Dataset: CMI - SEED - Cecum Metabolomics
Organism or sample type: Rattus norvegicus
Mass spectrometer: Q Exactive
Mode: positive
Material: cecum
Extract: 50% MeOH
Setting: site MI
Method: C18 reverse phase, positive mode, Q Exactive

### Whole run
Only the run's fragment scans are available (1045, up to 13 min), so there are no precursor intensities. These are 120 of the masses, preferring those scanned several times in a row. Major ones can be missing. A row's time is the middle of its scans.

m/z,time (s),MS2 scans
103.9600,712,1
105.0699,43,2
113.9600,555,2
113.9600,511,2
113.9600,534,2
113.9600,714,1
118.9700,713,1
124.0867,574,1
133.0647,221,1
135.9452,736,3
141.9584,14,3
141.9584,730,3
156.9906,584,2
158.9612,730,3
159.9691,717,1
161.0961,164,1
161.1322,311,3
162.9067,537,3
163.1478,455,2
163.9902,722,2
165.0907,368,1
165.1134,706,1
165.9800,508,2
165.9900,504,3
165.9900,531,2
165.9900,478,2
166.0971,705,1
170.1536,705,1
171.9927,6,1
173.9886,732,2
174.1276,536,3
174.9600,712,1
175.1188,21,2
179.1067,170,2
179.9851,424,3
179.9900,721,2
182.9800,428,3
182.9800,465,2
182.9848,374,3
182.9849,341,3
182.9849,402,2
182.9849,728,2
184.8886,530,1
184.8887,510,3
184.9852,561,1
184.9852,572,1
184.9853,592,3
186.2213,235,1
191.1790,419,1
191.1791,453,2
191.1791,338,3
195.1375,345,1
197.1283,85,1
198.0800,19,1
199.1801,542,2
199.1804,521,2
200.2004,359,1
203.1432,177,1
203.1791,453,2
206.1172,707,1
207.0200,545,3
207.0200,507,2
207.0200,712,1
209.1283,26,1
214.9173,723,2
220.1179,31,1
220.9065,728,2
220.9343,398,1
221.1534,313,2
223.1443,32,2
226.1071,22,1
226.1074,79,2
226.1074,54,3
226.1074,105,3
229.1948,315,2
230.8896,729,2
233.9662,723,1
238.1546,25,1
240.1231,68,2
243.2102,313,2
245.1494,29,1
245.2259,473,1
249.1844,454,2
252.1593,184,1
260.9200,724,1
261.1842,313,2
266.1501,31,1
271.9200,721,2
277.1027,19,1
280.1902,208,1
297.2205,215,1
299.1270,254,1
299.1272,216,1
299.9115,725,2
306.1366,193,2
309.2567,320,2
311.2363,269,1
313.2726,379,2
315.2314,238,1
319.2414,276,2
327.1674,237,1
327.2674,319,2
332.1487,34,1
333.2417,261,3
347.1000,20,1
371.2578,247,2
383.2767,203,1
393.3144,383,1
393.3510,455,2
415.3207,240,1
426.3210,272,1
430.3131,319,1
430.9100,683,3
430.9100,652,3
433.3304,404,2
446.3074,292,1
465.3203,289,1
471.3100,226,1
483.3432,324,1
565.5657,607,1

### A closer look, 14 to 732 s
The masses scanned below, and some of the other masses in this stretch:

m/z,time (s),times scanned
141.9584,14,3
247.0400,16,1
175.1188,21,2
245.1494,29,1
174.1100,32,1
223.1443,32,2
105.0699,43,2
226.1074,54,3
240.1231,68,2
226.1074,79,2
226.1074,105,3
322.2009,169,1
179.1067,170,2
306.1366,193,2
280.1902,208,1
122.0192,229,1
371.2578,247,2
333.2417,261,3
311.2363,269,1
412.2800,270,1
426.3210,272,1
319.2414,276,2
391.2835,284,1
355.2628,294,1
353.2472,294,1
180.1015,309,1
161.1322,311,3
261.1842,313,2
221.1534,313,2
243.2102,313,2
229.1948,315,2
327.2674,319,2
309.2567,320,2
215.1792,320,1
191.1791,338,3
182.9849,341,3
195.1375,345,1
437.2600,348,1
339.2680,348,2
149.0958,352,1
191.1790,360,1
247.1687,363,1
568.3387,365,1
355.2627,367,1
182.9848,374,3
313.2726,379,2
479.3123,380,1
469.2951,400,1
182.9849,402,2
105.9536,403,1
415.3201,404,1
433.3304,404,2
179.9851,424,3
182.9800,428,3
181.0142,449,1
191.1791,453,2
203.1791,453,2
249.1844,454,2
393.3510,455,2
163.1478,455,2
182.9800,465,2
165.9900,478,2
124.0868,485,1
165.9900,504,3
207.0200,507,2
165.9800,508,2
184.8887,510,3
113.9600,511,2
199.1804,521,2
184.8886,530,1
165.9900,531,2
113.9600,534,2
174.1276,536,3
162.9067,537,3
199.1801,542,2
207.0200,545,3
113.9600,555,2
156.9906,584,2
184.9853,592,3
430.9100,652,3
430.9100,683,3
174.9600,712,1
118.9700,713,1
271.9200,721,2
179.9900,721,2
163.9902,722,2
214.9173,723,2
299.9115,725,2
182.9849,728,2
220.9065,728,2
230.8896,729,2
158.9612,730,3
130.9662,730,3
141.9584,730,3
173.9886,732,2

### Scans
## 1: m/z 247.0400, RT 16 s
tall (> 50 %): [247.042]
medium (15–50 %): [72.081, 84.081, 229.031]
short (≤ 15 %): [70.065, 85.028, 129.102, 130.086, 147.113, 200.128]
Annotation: Small ions: 85.028 C4H5O2+, 84.081 C5H10N+, 72.081 C4H10N+, 70.065 C4H8N+.

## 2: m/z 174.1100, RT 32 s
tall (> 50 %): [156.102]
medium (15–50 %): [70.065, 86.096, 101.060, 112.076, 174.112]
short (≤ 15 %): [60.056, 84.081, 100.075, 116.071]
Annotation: Assigned ions: 156.102 C8H14NO2+, 112.076 C6H10NO+, 101.060 C5H9O2+, 100.075 C5H10NO+, 86.096 C5H12N+, 70.065 C4H8N+. Ion C8H16NO3+, likely [M+H]+ of C8H15NO3; structure open. (p = 0.86).
Candidates for C8H15NO3 [M+H]+, with the chance of each:
  swainsonine, OC1CN2CCCC(O)C2C1O: 0.12
  1,2,3,5,6,7,8,8a-octahydroindolizine-1,7,8-triol, OC1CCN2CCC(O)C2C1O: 0.10
  1,2,3,5,6,7,8,8a-octahydroindolizine-6,7,8-triol, OC1CN2CCCC2C(O)C1O: 0.06
  Hyacinthacine A2, OCC1C(O)C(O)C2CCCN12: 0.05
  none of these: 0.67

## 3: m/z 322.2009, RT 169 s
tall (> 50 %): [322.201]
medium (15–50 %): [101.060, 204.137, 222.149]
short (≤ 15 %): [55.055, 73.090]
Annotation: Assigned product ions: 222.149 C13H20NO2+, 101.060 C5H9O2+, 55.055 C4H7+. Ion formula C18H28NO4+; adduct and structure open. (p = 1.00)

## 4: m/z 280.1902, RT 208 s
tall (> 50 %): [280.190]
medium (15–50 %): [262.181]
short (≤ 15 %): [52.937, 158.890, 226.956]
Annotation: Ion formula C16H26NO3+; adduct and structure open. This scan alone may not settle the call.

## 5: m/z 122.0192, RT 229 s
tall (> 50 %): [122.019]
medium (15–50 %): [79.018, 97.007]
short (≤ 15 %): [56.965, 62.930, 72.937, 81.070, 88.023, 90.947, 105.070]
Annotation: Unknown.

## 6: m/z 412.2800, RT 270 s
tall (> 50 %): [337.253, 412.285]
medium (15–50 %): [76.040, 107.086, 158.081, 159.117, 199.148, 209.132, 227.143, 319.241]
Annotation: Small ions: 159.117 C12H15+, 158.081 C7H12NO3+, 107.086 C8H11+, 76.040 C2H6NO2+.

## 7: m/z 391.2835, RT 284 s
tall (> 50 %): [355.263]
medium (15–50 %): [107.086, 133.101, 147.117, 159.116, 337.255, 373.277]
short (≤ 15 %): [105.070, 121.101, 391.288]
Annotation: Peaks explained: 355.263 C24H35O2+, 159.116 C12H15+, 107.086 C8H11+. Ion C24H39O4+, likely [M+H]+ of C24H38O4; structure open. (p = 0.80). Likely class: Steroids and steroid derivatives.
Candidates for C24H38O4 [M+H]+, with the chance of each:
  CC(CCC(=O)O)C1CCC2C3CC(=O)C4CC(O)CCC4(C)C3CCC12C: 0.09
  3beta,7beta-Dihydroxychol-5-en-24-oic Acid, CC(CCC(=O)O)C1CCC2C3C(O)C=C4CC(O)CCC4(C)C3CCC12C: 0.05
  none of these: 0.86

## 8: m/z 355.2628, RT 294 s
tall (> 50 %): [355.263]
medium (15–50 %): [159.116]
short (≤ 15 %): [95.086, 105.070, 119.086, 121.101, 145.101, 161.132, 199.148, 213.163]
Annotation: Assigned product ions: 213.163 C16H21+, 159.116 C12H15+, 145.101 C11H13+. Ion formula C24H35O2+; adduct and structure open. (p = 1.00) Likely class: Steroids and steroid derivatives.

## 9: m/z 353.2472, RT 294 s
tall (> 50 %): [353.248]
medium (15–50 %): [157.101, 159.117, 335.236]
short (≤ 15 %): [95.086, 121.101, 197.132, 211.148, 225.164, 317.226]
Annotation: Fragments: 335.236 C24H31O+, 159.117 C12H15+. Ion formula C24H33O2+; adduct and structure open. (p = 0.96) Likely class: Steroids and steroid derivatives.

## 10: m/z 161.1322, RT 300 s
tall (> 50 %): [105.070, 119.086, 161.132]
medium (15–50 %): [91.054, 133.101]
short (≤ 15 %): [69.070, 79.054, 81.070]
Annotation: Peaks explained: 133.101 C10H13+, 119.086 C9H11+, 105.070 C8H9+, 91.054 C7H7+. Ion formula C12H17+; adduct and structure open. (p = 0.99)

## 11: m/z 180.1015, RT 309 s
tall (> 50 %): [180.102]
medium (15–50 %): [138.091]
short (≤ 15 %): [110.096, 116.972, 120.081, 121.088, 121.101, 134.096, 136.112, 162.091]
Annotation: Assigned ions: 162.091 C10H12NO+, 138.091 C8H12NO+, 136.112 C9H14N+, 120.081 C8H10N+. Ion formula C10H14NO2+; adduct and structure open. (p = 0.99)

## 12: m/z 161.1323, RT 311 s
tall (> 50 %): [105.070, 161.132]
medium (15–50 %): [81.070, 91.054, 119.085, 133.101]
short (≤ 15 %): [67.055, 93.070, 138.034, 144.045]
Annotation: Peaks explained: 133.101 C10H13+, 119.085 C9H11+, 105.070 C8H9+, 91.054 C7H7+. Ion formula C12H17+; adduct and structure open. (p = 0.99)

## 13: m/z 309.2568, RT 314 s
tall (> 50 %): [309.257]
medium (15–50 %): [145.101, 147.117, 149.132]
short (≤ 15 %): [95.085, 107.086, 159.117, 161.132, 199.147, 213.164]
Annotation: Peaks explained: 149.132 C11H17+, 147.117 C11H15+, 145.101 C11H13+. Best ion formula, uncertain: C23H33+. (p = 0.58)

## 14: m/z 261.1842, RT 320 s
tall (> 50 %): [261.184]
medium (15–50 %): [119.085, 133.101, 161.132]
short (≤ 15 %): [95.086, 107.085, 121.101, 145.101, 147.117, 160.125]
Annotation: Fragment formulas: 161.132 C12H17+, 133.101 C10H13+, 121.101 C9H13+, 119.085 C9H11+, 107.085 C8H11+, 95.086 C7H11+. Ion formula C17H25O2+; adduct and structure open. (p = 0.99)

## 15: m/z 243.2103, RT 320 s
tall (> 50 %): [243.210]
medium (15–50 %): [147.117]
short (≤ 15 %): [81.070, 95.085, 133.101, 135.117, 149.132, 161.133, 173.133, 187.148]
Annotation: Assigned product ions: 187.148 C14H19+, 149.132 C11H17+, 147.117 C11H15+, 95.085 C7H11+. Ion formula C18H27+; adduct and structure open. (p = 1.00)

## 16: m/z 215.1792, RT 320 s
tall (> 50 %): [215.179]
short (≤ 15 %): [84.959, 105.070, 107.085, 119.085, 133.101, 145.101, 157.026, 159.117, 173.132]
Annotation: Assigned ions: 159.117 C12H15+, 145.101 C11H13+, 119.085 C9H11+. Ion formula C16H23+; adduct and structure open. (p = 1.00)

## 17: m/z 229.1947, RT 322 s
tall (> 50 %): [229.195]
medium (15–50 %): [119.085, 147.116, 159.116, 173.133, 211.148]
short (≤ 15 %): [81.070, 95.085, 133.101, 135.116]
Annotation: Fragment formulas: 173.133 C13H17+, 159.116 C12H15+, 147.116 C11H15+, 119.085 C9H11+. Ion formula C17H25+; adduct and structure open. (p = 0.99)

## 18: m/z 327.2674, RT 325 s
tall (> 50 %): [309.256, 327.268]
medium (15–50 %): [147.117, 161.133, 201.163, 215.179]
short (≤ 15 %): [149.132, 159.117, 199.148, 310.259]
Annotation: Assigned product ions: 309.256 C23H33+, 215.179 C16H23+, 201.163 C15H21+, 161.133 C12H17+. Ion formula C23H35O+; adduct and structure open. (p = 1.00). Likely class: Steroids and steroid derivatives.
Candidates for C23H34O [M+H]+, with the chance of each:
  C=C1C=CCC23CCC4C(CCC5CC(O)CCC54C)C2CCC13: 0.07
  C#CC(C)C1CCC2C3CC=C4CC(O)CCC4(C)C3CCC12C: 0.06
  CC1CC(O)CC2CCC3=C4CCC5CCCCC5C4=CCC3C12: 0.03
  none of these: 0.84

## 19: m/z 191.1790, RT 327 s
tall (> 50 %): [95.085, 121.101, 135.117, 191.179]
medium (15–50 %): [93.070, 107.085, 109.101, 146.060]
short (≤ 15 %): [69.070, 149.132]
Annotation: Peaks explained: 135.117 C10H15+, 121.101 C9H13+, 95.085 C7H11+. Ion formula C14H23+; adduct and structure open. (p = 1.00)

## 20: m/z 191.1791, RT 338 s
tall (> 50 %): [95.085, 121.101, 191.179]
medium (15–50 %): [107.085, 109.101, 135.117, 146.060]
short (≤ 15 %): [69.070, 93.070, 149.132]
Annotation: Fragment formulas: 135.117 C10H15+, 121.101 C9H13+, 107.085 C8H11+, 95.085 C7H11+. Ion formula C14H23+; adduct and structure open. (p = 1.00)

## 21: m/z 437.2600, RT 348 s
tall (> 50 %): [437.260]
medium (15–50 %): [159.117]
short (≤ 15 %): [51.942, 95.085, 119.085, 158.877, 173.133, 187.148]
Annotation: Small ions: 159.117 C12H15+, 119.085 C9H11+, 95.085 C7H11+.

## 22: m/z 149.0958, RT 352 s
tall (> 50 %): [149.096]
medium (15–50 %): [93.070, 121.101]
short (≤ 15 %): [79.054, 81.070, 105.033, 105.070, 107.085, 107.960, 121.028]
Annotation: Assigned product ions: 121.101 C9H13+, 93.070 C7H9+. Ion formula C10H13O+; adduct and structure open. (p = 1.00)

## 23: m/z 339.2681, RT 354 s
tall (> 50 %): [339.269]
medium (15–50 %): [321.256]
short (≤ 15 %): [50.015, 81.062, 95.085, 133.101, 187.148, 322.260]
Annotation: Peaks explained: 321.256 C24H33+, 95.085 C7H11+. Ion formula C24H35O+; adduct and structure open. (p = 0.98)

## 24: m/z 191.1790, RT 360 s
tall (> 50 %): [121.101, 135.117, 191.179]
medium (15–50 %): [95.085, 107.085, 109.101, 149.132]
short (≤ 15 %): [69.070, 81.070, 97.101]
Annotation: Peaks explained: 135.117 C10H15+, 121.101 C9H13+, 109.101 C8H13+. Ion formula C14H23+; adduct and structure open. (p = 1.00)

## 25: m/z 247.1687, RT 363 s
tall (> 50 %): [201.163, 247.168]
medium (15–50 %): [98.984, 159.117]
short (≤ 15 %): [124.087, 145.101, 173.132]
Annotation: Fragment formulas: 201.163 C15H21+, 159.117 C12H15+, 145.101 C11H13+. Ion formula C16H23O2+; adduct and structure open. (p = 1.00).
Candidates for C16H22O2 [M+H]+, with the chance of each:
  C=C1CCCC2(C)CC3OC(=O)C4(CC4)C3CC12: 0.15
  CC1=C2C3OC(=O)C(C)(C)C3CCC2(C)C=CC1: 0.03
  none of these: 0.82

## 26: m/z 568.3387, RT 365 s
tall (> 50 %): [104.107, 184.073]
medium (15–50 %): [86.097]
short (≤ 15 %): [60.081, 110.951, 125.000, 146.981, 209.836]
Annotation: Assigned product ions: 184.073 C5H15NO4P+, 125.000 C2H6O4P+, 104.107 C5H14NO+, 86.097 C5H12N+. A weak lead: LPC 22:6, C30H50NO7P, [M+H]+. (p = 0.56)

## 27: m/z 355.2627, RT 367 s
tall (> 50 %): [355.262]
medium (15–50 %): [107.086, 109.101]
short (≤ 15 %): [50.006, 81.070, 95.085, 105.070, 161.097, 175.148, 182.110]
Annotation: Assigned product ions: 175.148 C13H19+, 109.101 C8H13+, 107.086 C8H11+, 105.070 C8H9+, 95.085 C7H11+, 81.070 C6H9+. Ion formula C24H35O2+; adduct and structure open. (p = 1.00)

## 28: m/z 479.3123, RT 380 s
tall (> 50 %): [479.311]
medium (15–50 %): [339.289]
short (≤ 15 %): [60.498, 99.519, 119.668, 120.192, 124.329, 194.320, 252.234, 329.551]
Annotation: Ion formula C29H44NaO4+; adduct and structure open. This ion alone may not settle the call.

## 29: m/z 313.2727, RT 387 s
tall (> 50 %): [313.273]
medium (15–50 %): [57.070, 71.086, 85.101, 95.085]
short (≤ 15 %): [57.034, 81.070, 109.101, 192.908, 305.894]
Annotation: Fragment formulas: 85.101 C6H13+, 71.086 C5H11+, 57.070 C4H9+. Ion formula C19H37O3+; adduct and structure open. (p = 1.00) Likely class: Glycerolipids.

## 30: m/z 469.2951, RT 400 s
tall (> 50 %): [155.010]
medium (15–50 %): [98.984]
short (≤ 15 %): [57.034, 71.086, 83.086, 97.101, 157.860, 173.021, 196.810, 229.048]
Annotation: Small ions: 97.101 C7H13+, 83.086 C6H11+, 71.086 C5H11+, 57.034 C3H5O+.

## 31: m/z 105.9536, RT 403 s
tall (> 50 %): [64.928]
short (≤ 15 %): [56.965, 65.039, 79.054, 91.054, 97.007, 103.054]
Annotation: Reads as inorganic or metal-containing ion. (p = 0.80)

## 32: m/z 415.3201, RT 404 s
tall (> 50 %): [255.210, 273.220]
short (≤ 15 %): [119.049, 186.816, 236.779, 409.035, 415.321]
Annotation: Peaks explained: 273.220 C19H29O+, 255.210 C19H27+, 119.049 C8H7O+. Ion formula C27H43O3+; adduct and structure open. (p = 0.99).
Candidates for C27H42O3 [M+H]+, with the chance of each:
  CC1=COC2(CC1)OC1CC3C4CCC5CC(O)CCC5(C)C4CCC3(C)C1C2C: 0.11
  C=C1CCC2(OC1)OC1CC3C4CCC5CC(O)CCC5(C)C4CCC3(C)C1C2C: 0.05
  C=C1C2C(CC3C4CCC5CCCCC5(CO)C4CCC32C)OC12CCC(C)CO2: 0.05
  none of these: 0.79

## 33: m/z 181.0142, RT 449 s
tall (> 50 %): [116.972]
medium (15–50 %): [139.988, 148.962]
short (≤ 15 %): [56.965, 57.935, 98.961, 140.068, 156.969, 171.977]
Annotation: Reads as inorganic or metal-containing ion. (p = 0.80)

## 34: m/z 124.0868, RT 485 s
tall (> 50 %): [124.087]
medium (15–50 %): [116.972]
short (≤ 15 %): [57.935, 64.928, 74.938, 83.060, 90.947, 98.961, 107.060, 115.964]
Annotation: Fragments: 107.060 C6H7N2+, 83.060 C4H7N2+. Ion formula C6H10N3+; adduct and structure open.

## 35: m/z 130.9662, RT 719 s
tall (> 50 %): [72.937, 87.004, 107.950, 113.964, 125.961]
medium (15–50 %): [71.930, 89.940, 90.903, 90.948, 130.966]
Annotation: Probably not a sample metabolite as such: iron adduct ion, FeC2H5NO2+. (p = 0.97)

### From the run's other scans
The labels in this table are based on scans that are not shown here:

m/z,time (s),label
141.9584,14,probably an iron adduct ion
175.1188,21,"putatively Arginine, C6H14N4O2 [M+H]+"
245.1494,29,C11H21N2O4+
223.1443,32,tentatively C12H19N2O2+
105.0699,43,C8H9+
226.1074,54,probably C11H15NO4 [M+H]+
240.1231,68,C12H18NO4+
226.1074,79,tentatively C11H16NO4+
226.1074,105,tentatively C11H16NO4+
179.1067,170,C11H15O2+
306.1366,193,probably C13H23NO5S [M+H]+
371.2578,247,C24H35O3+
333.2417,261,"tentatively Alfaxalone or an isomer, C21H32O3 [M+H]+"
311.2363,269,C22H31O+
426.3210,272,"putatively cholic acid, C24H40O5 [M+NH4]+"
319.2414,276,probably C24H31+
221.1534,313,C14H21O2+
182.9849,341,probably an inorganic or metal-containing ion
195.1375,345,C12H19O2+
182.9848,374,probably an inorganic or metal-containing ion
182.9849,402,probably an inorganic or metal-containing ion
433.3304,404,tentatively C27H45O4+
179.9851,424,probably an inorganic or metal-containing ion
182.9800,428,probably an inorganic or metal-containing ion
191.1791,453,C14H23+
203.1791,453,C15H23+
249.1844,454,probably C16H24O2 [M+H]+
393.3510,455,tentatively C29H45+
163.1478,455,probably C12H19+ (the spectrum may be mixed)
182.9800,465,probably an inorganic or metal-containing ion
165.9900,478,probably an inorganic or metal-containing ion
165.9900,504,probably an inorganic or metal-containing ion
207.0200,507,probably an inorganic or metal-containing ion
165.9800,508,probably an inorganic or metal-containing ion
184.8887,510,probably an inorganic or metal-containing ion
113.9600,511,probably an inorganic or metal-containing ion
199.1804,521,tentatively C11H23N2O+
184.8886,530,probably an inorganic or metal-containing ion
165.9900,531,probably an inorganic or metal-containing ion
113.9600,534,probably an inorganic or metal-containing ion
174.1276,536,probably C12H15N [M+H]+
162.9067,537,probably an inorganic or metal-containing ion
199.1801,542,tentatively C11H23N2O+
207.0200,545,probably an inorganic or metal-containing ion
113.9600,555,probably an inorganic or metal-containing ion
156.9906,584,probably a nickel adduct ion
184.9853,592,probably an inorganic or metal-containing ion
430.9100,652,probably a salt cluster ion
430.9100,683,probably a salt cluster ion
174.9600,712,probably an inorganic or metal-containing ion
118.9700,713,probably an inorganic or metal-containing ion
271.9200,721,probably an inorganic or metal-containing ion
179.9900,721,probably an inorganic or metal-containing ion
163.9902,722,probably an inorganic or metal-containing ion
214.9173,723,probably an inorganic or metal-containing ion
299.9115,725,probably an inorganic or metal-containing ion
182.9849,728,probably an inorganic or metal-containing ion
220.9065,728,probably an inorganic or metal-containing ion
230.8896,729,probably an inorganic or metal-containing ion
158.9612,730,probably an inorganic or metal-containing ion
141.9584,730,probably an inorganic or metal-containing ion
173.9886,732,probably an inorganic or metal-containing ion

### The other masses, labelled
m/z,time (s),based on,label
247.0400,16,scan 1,not assigned
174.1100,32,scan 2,probably C8H15NO3 [M+H]+
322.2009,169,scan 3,C18H28NO4+
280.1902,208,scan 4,probably C16H26NO3+
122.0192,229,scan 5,not assigned
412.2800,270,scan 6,not assigned
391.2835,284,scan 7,probably C24H38O4 [M+H]+
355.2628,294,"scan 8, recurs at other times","C24H35O2+ (perhaps background, or a peak's tail)"
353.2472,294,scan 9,C24H33O2+
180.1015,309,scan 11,C10H14NO2+
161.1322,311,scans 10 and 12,C12H17+
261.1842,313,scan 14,C17H25O2+
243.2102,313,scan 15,C18H27+
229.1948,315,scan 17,C17H25+
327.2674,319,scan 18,C23H35O+
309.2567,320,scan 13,tentatively C23H33+
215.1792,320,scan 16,C16H23+
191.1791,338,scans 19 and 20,C14H23+
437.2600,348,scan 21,not assigned
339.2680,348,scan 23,C24H35O+
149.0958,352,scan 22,C10H13O+
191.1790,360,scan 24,C14H23+
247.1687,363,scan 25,C16H23O2+
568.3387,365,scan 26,"tentatively LPC 22:6, C30H50NO7P [M+H]+"
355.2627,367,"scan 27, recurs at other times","C24H35O2+ (perhaps background, or a peak's tail)"
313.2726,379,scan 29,C19H37O3+
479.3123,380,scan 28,probably C29H44NaO4+
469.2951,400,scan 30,not assigned
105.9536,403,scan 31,probably an inorganic or metal-containing ion
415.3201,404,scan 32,C27H43O3+
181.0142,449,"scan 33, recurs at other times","probably an inorganic or metal-containing ion (perhaps background, or a peak's tail)"
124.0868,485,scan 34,probably C6H10N3+
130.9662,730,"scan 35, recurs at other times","probably an iron adduct ion (perhaps background, or a peak's tail)"